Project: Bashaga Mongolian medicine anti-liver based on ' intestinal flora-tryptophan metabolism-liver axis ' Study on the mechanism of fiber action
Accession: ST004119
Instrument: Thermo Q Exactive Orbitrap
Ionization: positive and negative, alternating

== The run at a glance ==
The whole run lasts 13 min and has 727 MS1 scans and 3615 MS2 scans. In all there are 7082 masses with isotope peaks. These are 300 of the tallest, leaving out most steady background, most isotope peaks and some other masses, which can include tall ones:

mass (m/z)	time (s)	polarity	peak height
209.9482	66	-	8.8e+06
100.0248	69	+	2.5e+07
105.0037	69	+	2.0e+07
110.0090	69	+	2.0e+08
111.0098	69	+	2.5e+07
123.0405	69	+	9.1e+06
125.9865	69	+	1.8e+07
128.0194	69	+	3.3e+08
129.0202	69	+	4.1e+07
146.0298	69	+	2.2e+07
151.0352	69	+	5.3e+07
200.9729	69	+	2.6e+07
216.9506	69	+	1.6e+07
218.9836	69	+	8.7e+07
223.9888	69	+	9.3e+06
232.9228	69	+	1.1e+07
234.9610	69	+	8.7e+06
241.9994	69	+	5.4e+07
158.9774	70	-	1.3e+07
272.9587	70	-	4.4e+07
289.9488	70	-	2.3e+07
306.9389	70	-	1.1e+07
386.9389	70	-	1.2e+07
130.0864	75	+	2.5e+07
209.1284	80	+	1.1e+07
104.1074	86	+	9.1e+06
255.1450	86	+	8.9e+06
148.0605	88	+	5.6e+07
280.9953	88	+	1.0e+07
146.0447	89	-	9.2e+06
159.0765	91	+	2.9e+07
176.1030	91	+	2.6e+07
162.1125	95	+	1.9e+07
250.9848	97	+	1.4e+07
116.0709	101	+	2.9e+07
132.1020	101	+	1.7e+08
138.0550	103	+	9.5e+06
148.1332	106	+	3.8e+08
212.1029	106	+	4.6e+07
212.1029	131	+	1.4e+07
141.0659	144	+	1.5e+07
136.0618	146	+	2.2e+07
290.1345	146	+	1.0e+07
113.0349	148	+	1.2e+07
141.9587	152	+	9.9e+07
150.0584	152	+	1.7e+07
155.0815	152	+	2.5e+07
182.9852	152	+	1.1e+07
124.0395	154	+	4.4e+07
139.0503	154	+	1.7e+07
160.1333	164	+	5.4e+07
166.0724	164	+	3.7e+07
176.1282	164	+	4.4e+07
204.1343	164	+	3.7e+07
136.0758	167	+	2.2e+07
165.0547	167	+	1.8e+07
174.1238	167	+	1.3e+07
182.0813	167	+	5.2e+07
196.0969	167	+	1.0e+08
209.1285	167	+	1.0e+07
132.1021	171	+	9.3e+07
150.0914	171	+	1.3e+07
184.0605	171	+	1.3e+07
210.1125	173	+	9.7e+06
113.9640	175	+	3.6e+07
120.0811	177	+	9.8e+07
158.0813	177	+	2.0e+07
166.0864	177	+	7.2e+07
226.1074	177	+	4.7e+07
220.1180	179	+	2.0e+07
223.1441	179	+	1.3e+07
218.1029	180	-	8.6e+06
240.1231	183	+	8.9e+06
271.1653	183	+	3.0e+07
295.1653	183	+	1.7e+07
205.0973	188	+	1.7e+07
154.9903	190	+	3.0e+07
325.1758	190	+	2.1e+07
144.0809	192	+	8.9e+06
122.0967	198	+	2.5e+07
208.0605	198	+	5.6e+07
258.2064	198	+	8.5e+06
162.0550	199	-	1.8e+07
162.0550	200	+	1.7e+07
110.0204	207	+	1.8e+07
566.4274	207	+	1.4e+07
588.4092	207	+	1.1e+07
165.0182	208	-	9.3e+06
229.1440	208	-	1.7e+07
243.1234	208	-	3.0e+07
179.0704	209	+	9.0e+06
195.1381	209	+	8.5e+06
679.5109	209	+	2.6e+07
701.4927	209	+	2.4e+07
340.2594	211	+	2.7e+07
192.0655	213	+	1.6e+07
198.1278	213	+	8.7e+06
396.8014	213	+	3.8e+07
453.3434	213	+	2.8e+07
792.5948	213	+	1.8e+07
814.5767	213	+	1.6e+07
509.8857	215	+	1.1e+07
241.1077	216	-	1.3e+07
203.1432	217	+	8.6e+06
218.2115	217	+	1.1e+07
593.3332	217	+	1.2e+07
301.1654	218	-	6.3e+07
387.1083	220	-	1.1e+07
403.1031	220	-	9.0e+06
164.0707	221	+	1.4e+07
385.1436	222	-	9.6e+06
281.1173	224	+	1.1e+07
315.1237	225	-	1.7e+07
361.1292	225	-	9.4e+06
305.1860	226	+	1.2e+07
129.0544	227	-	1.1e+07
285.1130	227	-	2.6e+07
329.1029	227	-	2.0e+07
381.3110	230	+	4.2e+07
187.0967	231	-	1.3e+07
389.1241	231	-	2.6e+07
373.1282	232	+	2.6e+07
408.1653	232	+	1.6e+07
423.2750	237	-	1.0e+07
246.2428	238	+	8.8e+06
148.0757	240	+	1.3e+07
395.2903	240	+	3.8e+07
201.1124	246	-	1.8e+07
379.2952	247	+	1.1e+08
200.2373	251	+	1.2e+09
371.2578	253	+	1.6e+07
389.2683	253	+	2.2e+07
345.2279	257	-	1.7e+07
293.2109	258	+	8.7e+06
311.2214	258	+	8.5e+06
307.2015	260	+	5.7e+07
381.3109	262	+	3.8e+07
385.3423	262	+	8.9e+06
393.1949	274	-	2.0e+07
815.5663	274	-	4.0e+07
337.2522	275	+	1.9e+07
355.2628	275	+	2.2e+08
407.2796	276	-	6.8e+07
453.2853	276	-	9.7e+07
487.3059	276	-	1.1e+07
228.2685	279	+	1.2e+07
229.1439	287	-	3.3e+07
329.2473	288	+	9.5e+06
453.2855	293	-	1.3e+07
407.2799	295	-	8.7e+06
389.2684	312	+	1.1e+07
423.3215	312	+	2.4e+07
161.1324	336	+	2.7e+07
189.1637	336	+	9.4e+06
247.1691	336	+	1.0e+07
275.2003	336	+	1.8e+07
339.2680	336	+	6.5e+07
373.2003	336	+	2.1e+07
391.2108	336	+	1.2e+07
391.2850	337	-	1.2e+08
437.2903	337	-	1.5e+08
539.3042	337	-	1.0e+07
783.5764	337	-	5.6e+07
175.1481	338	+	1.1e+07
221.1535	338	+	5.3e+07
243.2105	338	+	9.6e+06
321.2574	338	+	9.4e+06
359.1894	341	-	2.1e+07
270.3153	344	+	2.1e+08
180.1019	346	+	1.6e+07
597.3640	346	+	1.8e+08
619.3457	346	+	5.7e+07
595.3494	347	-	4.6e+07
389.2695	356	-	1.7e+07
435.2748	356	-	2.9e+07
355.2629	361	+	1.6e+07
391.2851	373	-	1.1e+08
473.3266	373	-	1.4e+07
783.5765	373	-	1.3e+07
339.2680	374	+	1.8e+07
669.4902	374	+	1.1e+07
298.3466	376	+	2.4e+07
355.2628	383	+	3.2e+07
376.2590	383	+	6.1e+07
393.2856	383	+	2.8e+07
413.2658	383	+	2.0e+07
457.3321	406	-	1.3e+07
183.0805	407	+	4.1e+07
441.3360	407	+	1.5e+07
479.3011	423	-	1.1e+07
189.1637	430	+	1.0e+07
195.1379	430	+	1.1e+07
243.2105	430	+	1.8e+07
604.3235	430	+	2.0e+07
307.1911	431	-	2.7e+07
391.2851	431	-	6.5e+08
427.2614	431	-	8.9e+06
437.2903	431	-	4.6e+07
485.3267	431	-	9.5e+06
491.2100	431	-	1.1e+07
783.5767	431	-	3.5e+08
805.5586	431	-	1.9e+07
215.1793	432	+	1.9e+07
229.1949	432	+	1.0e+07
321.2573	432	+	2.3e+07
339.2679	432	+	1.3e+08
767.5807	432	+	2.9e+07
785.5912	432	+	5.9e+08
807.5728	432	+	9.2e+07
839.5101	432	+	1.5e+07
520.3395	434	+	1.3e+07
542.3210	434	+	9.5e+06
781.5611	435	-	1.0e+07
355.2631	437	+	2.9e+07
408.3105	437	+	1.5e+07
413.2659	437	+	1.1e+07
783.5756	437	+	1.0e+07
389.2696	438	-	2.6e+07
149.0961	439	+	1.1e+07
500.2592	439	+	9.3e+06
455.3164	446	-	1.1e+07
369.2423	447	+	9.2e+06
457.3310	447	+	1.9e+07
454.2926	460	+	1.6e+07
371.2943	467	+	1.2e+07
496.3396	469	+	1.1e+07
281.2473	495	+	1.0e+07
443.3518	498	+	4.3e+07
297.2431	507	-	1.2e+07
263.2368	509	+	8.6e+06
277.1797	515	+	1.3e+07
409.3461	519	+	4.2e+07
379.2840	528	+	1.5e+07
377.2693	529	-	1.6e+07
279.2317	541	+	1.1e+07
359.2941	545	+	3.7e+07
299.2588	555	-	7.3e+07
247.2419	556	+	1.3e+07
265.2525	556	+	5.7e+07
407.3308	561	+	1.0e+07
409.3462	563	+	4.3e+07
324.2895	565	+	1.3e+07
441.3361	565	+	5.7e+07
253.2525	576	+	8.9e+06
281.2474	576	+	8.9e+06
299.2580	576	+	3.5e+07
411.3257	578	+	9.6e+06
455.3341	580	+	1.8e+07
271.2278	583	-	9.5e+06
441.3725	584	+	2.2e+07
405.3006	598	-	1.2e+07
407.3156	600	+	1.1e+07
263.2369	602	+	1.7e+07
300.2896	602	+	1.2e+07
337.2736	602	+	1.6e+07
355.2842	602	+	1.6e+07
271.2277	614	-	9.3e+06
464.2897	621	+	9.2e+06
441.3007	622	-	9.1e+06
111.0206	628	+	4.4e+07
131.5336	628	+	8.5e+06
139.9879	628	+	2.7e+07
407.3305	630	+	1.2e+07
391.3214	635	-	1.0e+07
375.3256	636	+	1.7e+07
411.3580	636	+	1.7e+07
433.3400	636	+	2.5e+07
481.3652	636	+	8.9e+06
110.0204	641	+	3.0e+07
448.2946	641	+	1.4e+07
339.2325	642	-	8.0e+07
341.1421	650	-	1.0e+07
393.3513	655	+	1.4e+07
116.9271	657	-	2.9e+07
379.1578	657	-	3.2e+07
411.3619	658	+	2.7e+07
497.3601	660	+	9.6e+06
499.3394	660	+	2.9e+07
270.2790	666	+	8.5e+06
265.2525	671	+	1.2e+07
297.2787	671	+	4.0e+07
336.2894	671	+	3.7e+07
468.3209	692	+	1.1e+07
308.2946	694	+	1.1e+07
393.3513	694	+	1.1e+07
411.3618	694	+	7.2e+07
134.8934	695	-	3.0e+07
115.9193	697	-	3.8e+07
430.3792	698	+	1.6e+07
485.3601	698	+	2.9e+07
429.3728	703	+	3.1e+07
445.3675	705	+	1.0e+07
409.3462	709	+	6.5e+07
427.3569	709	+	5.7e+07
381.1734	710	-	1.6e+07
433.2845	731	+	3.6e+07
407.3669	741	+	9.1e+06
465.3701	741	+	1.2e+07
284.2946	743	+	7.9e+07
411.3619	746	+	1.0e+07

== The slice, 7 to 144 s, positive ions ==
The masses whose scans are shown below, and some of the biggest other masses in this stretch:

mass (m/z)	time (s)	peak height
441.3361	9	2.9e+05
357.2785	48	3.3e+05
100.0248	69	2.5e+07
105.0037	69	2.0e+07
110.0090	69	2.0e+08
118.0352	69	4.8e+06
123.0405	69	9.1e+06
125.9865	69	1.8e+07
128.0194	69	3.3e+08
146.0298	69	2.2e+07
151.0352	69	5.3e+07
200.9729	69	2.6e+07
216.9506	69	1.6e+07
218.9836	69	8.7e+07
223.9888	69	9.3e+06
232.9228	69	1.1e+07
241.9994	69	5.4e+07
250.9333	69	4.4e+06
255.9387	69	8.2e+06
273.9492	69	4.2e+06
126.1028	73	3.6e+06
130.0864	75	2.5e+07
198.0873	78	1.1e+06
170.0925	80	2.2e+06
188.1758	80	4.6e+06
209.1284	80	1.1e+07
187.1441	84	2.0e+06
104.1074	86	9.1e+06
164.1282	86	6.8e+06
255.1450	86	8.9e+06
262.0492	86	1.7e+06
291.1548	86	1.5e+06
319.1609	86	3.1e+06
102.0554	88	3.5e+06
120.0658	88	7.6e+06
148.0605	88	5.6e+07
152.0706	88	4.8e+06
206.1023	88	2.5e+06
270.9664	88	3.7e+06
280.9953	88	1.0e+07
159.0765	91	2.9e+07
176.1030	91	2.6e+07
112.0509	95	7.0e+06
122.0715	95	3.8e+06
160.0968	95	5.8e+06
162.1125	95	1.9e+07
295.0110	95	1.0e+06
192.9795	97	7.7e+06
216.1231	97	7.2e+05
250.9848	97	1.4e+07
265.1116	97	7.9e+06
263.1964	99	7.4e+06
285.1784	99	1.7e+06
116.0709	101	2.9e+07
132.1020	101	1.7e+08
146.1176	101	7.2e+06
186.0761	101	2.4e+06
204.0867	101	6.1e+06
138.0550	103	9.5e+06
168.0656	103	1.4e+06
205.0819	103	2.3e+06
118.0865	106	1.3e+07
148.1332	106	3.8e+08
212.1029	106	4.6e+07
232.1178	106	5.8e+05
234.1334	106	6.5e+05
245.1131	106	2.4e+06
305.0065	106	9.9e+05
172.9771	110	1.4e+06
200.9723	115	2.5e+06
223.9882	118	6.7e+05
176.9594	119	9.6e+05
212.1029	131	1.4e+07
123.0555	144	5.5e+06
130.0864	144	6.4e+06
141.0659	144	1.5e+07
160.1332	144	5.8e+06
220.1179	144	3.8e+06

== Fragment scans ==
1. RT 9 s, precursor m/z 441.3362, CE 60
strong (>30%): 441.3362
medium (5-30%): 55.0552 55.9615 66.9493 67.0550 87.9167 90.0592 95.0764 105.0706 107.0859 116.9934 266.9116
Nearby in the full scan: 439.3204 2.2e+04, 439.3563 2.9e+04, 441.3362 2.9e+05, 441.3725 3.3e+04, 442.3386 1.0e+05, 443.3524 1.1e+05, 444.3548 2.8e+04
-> Tentative composition C29H45O3+.

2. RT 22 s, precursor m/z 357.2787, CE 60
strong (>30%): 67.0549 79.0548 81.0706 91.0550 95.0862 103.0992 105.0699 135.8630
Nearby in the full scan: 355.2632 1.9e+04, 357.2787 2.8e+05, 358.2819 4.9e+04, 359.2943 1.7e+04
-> Tentative composition C24H37O2+.

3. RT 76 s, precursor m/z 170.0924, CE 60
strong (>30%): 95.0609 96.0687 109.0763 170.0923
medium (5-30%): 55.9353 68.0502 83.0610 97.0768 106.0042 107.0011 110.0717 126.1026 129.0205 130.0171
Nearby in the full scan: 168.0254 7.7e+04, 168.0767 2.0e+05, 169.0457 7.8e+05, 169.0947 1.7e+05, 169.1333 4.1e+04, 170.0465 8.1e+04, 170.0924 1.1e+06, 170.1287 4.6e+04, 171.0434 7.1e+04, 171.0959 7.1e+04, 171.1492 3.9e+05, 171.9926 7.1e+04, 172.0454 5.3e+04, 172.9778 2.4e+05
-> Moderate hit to 3-methylhistidine, c1ncc(CC(N)C(=O)O)n1C; C7H11N3O2 as [M+H]+. The formula is firmer than the structure.

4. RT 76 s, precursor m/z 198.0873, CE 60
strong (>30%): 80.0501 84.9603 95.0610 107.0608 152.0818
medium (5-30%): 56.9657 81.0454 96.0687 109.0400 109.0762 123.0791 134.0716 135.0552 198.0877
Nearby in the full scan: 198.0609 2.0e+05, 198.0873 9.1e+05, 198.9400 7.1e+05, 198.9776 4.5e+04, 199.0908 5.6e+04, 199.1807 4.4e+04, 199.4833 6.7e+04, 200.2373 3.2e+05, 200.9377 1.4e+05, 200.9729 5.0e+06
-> C8H12N3O3+; most likely C8H11N3O3 as [M+H]+. No structure assigned.

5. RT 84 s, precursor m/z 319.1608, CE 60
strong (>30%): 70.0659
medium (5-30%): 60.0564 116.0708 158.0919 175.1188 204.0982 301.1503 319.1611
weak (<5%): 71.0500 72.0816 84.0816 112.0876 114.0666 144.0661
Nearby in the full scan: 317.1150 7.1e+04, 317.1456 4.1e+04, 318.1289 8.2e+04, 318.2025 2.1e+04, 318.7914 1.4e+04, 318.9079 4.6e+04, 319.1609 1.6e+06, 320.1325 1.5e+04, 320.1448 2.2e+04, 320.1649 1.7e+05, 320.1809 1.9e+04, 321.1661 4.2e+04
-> C12H23N4O6+; most likely C12H22N4O6 as [M+H]+. No structure assigned.
Ranked candidates for C12H22N4O6 [M+H]+:
- Imidazolone A, NC(CCCN=C1NC(=O)C(CC(O)C(O)CO)N1)C(=O)O: 0.21
- NC1=NC(CC(O)C(O)CO)C(=O)N1CCCC(N)C(=O)O: 0.10
- NC(CCCN=C1NC(C(=O)O)CC(C(O)CO)N1)C(=O)O (in silico): 0.03
- NC(CCCN=C1NCC(C(=O)C(O)C(O)CO)N1)C(=O)O (in silico): 0.03
- none of these: 0.63

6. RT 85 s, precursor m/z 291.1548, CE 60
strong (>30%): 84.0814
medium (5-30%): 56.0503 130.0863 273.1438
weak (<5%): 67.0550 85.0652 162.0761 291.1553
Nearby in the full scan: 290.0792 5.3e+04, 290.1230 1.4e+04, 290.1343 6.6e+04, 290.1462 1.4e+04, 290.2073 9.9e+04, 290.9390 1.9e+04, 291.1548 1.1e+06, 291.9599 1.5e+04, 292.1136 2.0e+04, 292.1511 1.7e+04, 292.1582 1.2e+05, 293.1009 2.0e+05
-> Fragment formulas: 130.0863 C6H12NO2+, 84.0814 C5H10N+, 56.0503 C3H6N+. The ion is C12H23N2O6+.

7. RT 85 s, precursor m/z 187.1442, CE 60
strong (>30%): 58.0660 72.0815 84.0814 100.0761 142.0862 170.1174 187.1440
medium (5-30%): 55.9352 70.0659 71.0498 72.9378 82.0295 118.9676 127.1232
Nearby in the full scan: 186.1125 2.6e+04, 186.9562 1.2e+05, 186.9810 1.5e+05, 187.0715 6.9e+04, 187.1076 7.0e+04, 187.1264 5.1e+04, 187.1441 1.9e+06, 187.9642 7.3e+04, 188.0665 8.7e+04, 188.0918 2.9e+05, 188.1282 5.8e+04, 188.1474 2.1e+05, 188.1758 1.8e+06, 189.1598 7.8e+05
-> The ion is C9H19N2O2+.

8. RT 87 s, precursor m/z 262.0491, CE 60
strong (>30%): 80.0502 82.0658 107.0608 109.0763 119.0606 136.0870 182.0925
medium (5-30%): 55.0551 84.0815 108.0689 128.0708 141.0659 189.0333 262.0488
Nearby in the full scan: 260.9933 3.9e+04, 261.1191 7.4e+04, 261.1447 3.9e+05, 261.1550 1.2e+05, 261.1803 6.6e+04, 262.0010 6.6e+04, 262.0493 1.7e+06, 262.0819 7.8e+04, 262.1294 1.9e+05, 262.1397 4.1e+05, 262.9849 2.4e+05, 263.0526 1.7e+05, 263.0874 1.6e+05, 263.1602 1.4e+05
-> C8H12N3O5S+; most likely C8H11N3O5S as [M+H]+. No structure assigned.

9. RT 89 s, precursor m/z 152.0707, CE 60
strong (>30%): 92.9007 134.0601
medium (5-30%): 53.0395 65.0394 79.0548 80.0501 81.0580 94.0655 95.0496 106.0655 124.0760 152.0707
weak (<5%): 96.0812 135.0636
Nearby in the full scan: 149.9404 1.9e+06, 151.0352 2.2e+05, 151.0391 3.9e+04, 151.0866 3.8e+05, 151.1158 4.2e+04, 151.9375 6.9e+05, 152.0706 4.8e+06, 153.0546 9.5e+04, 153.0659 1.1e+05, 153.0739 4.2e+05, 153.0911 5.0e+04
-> The ion is C8H10NO2+.

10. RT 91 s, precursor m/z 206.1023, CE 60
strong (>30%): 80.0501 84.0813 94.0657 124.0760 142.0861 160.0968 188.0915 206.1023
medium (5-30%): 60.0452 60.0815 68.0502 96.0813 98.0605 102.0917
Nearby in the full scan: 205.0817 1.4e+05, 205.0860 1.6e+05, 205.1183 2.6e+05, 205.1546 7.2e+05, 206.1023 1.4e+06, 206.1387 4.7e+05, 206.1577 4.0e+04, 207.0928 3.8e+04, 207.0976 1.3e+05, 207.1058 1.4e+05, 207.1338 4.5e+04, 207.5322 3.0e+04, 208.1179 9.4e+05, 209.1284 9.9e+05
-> Assigned ions: 160.0968 C7H14NO3+, 142.0861 C7H12NO2+, 124.0760 C7H10NO+, 94.0657 C6H8N+, 84.0813 C5H10N+, 80.0501 C5H6N+. C8H16NO5+; most likely C8H15NO5 as [M+H]+. No structure assigned.
Ranked candidates for C8H15NO5 [M+H]+:
- Casuarine, OCC1C(O)C(O)C2C(O)C(O)CN12: 0.10
- none of these: 0.90

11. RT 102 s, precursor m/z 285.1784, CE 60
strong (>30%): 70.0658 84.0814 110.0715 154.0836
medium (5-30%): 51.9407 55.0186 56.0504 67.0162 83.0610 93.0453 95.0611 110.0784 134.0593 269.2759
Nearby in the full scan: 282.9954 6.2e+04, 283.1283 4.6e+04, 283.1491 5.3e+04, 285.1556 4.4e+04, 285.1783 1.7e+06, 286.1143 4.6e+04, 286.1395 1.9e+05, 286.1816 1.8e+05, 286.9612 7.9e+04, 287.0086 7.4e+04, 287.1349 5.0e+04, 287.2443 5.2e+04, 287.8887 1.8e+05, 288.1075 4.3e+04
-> The ion is C12H26N2NaO4+. This ion alone may not settle the call.

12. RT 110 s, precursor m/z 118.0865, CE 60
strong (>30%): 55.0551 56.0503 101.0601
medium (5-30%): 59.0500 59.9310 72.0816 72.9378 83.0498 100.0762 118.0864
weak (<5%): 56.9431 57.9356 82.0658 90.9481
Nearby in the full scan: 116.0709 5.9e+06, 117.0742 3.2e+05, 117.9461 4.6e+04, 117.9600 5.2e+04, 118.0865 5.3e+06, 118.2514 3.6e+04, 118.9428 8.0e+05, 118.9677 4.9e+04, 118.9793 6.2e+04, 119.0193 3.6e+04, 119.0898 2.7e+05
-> The ion is C5H12NO2+.

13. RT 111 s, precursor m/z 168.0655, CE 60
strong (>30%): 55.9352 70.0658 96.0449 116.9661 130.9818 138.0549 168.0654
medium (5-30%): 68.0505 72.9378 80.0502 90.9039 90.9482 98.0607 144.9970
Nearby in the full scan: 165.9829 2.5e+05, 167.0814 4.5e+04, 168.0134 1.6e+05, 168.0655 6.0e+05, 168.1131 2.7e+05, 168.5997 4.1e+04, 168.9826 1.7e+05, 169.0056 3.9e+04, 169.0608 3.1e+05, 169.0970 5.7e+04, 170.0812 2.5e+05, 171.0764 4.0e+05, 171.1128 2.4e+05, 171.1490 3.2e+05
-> Precursor loses CH2O to 138.0549. Tentative composition C8H10NO3+.

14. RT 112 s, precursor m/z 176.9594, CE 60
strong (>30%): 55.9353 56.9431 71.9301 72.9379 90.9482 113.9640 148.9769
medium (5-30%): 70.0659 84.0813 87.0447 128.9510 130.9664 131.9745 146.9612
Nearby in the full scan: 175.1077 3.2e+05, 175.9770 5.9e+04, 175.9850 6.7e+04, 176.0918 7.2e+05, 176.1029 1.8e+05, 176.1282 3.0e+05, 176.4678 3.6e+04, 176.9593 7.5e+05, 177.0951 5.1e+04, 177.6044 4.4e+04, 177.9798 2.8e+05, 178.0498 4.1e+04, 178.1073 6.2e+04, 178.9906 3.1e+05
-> Likely inorganic or metal-containing ion.

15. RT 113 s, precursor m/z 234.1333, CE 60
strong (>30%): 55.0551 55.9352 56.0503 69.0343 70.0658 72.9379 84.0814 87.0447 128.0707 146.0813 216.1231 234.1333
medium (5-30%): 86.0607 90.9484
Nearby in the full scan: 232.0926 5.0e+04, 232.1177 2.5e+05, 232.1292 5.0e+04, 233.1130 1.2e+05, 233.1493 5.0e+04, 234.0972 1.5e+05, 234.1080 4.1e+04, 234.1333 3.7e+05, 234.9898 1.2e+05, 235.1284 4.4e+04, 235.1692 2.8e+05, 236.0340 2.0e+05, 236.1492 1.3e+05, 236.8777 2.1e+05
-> The ion is C10H20NO5+.

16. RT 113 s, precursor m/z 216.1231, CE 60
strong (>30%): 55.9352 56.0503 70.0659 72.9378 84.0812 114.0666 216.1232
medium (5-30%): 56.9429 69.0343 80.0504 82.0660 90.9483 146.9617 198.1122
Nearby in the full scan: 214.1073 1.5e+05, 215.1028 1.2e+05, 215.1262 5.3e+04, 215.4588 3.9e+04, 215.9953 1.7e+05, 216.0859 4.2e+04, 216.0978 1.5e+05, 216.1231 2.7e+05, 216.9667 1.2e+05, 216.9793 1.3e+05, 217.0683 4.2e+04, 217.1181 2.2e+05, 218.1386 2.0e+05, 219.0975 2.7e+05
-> Precursor loses C5H8O4 to 84.0812, C6H10O4 to 70.0659. Tentative composition C10H18NO4+. The spectrum may be mixed.

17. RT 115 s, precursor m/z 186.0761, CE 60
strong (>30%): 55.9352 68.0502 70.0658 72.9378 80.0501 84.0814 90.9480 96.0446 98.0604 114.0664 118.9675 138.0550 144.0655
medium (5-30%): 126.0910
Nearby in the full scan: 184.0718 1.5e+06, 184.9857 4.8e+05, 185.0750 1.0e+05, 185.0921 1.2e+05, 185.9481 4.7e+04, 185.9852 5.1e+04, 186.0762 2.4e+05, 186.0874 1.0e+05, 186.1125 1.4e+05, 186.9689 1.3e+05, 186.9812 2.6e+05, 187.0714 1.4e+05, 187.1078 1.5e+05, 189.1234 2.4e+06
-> Precursor loses C2H2O to 144.0655. Assigned ions: 138.0550 C7H8NO2+, 98.0604 C5H8NO+, 96.0446 C5H6NO+, 70.0658 C4H8N+. C8H12NO4+; most likely C8H15NO6 as [M+H-2H2O]+. No structure assigned. The spectrum may be mixed.
Ranked candidates:
- N-acetylglucosamine, CC(=O)NC1C(O)OC(CO)C(O)C1O as [M+H-2H2O]+: 0.27
- CC(=O)NC1C2OCC(O2)C(O)C1O as [M+H-H2O]+: 0.17
- N-Acetyl-D-Mannosamine, CC(=O)NC(C=O)C(O)C(O)C(O)CO as [M+H-2H2O]+: 0.13
- CC(=O)NC1=CC(O)C(CO)OC1O as [M+H-H2O]+: 0.04
- none of these: 0.39

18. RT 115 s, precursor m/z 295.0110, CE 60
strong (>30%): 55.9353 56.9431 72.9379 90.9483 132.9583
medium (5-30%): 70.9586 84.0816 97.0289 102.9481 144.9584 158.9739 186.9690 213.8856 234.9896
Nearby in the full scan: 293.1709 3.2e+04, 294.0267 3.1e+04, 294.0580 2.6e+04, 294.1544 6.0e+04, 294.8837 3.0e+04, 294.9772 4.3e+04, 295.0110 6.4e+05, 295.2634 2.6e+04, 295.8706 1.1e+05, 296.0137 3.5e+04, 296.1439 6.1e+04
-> Likely inorganic or metal-containing ion.

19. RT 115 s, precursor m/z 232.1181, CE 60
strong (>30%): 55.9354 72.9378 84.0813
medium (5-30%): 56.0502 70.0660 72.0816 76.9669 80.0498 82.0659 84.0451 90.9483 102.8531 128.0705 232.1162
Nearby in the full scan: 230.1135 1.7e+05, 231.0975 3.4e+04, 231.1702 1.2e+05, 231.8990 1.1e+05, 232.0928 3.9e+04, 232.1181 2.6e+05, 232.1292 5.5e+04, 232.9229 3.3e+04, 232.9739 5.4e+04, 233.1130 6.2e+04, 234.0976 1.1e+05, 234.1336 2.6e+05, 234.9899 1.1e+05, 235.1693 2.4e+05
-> Precursor loses C6H10O5 to 70.0660. Tentative composition C10H18NO5+. The call may need more than this one scan.

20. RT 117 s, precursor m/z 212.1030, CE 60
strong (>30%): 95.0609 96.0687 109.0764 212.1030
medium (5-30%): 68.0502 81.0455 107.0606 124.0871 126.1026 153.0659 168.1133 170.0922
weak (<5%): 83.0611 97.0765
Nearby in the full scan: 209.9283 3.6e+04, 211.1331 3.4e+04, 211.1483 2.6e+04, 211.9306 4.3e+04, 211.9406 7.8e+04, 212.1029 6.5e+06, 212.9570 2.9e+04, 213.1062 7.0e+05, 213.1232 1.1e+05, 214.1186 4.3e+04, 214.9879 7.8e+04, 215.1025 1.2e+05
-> [M+H]+ of C9H13N3O3, probably N-Acetyl-3-methylhistidine, CC(=O)NC(Cc1cncn1C)C(=O)O. Likely class: Carboxylic acids and derivatives.
Ranked candidates for C9H13N3O3 [M+H]+:
- N-Acetyl-3-methylhistidine, CC(=O)NC(Cc1cncn1C)C(=O)O: 0.78
- N-Acetyl-1-methyl-histidine, CC(=O)NC(Cc1cn(C)cn1)C(=O)O: 0.03
- none of these: 0.19

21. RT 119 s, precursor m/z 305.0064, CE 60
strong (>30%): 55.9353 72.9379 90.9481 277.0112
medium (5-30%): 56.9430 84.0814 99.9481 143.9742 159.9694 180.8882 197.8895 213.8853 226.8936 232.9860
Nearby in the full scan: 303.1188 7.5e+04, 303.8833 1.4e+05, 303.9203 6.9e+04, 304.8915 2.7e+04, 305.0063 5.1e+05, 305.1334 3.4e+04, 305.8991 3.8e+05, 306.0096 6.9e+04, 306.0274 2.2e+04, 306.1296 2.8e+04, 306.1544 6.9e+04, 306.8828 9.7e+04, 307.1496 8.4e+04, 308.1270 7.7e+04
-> Likely inorganic or metal-containing ion.

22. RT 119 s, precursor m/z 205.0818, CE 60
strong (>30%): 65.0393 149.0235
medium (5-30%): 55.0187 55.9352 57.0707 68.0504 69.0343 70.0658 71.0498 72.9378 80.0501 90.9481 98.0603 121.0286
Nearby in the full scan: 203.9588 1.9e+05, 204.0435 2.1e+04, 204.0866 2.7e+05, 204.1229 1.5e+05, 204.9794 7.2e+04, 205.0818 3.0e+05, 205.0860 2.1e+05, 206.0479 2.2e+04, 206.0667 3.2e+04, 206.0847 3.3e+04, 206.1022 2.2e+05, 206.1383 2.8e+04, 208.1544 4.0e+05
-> By mass alone: 98.0603 C5H8NO+, 80.0501 C5H6N+, 70.0658 C4H8N+, 69.0343 C4H5O+, 65.0393 C5H5+. Possible markers: 70.0658 (proline immonium).

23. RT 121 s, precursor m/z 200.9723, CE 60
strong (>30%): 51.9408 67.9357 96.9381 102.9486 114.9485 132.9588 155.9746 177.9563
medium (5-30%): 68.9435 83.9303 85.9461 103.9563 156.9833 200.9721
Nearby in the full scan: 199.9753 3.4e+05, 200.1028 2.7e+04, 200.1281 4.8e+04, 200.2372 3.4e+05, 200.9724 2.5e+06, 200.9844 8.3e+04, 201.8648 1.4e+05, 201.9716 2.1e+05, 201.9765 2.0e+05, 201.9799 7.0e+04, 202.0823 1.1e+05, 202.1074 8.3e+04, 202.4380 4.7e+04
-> Likely inorganic or metal-containing ion.

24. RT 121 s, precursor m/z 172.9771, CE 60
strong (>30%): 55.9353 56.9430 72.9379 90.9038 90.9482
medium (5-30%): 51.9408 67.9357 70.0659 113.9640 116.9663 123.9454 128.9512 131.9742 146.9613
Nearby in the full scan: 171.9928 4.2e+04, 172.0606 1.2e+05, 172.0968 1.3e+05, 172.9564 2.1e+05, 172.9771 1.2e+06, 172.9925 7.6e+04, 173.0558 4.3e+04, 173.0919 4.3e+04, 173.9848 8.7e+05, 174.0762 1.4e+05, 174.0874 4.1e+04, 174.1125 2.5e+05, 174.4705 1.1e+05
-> Likely inorganic or metal-containing ion.

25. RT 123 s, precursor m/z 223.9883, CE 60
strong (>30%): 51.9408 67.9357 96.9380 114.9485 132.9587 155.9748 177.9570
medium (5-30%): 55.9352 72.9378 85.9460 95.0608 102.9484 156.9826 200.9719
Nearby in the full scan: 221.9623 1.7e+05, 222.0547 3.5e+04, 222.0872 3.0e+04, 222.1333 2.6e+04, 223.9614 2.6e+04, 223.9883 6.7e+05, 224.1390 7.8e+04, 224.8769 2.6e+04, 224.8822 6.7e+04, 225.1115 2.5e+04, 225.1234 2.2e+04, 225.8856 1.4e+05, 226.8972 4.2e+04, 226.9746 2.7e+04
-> Likely inorganic or metal-containing ion.

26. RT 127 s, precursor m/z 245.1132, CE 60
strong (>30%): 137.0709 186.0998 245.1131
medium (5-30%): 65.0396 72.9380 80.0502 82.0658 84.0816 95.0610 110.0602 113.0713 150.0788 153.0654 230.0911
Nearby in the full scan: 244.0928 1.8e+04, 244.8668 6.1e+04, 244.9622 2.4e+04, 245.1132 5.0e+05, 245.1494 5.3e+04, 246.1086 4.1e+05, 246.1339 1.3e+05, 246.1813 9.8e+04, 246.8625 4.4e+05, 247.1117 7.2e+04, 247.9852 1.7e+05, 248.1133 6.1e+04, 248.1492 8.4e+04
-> Precursor loses C5H8O4 to 113.0713. [M+H]+ of C10H16N2O5, probably palythine, COC1C(=N)CC(O)(CO)CC1=NCC(=O)O.
Ranked candidates for C10H16N2O5 [M+H]+:
- palythine, COC1C(=N)CC(O)(CO)CC1=NCC(=O)O: 0.88
- none of these: 0.12

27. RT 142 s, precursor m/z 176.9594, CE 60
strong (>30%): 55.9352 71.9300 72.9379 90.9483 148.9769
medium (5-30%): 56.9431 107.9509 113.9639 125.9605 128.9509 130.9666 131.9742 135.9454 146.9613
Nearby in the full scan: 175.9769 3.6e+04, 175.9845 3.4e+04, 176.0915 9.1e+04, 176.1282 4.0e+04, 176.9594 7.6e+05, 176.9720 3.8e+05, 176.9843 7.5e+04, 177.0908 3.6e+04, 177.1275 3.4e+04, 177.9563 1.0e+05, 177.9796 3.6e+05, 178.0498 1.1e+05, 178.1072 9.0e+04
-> Likely inorganic or metal-containing ion.

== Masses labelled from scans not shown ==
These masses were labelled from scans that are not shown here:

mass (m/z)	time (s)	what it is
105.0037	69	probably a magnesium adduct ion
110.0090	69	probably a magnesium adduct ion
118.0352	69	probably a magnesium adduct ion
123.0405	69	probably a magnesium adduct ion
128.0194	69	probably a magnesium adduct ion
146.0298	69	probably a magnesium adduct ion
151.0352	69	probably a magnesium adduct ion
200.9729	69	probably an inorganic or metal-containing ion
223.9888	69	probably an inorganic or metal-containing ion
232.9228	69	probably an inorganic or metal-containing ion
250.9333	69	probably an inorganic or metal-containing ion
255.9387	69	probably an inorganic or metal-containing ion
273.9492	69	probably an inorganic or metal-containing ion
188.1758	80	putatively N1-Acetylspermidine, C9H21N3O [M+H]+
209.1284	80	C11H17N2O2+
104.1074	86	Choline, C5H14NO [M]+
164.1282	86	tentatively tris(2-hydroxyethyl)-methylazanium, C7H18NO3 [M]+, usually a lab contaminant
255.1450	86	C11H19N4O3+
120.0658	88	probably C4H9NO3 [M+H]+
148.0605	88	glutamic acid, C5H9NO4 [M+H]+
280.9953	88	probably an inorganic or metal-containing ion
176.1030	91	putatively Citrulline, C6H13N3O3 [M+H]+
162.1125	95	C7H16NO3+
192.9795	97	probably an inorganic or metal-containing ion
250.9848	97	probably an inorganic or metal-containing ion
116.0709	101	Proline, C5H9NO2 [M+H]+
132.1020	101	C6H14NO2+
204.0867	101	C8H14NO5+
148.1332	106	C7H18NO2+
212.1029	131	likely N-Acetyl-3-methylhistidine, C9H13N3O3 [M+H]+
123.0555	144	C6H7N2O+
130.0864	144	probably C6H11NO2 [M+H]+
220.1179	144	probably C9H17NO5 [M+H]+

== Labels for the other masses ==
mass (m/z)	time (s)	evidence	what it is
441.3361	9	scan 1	tentatively C29H45O3+
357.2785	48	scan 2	tentatively C24H37O2+
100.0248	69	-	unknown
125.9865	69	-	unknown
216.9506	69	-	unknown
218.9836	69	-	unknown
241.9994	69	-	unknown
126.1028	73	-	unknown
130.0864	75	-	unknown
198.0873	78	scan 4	probably C8H11N3O3 [M+H]+
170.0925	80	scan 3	tentatively 3-methylhistidine or an isomer, C7H11N3O2 [M+H]+
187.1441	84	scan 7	C9H19N2O2+
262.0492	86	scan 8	probably C8H11N3O5S [M+H]+
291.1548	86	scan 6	C12H23N2O6+
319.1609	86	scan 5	probably C12H22N4O6 [M+H]+
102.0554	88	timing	probably [M+H-H2O]+ of the molecule that gives 120.0658 (C4H9NO3)
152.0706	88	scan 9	C8H10NO2+
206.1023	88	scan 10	probably C8H15NO5 [M+H]+
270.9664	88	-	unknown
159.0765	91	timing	probably [M+H-NH3]+ of the molecule that gives 176.1030 (putatively Citrulline)
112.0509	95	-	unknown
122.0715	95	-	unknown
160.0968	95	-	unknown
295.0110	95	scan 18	probably an inorganic or metal-containing ion
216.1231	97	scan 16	tentatively C10H18NO4+ (the spectrum may be mixed)
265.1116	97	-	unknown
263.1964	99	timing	probably [2M+H]+ of the molecule that gives 132.1020 (C6H13NO2)
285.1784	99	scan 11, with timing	probably [2M+Na]+ of the molecule that gives 132.1020 (C6H13NO2)
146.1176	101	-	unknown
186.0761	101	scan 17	probably C8H15NO6 [M+H-2H2O]+ (the spectrum may be mixed)
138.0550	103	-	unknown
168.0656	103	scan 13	tentatively C8H10NO3+
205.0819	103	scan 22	unknown
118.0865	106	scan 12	C5H12NO2+
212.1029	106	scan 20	likely N-Acetyl-3-methylhistidine, C9H13N3O3 [M+H]+
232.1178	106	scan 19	tentatively C10H18NO5+
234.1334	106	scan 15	C10H20NO5+
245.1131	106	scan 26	likely palythine, C10H16N2O5 [M+H]+
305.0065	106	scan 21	probably an inorganic or metal-containing ion
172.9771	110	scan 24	probably an inorganic or metal-containing ion
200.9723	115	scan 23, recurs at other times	probably an inorganic or metal-containing ion (perhaps background, or a peak's tail)
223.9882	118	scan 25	probably an inorganic or metal-containing ion
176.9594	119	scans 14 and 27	probably an inorganic or metal-containing ion
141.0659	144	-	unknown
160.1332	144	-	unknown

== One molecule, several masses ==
- At 88 s, 2 masses probably come from one molecule, C4H9NO3: 120.0658 [M+H]+ and 102.0554 [M+H-H2O]+.
- At 91 s, 2 masses probably come from one molecule, putatively Citrulline (C6H13N3O3): 176.1030 [M+H]+ and 159.0765 [M+H-NH3]+.
- At 101 s, 3 masses probably come from one molecule, C6H13NO2: 132.1020 [M+H]+, 263.1964 [2M+H]+ and 285.1784 [2M+Na]+.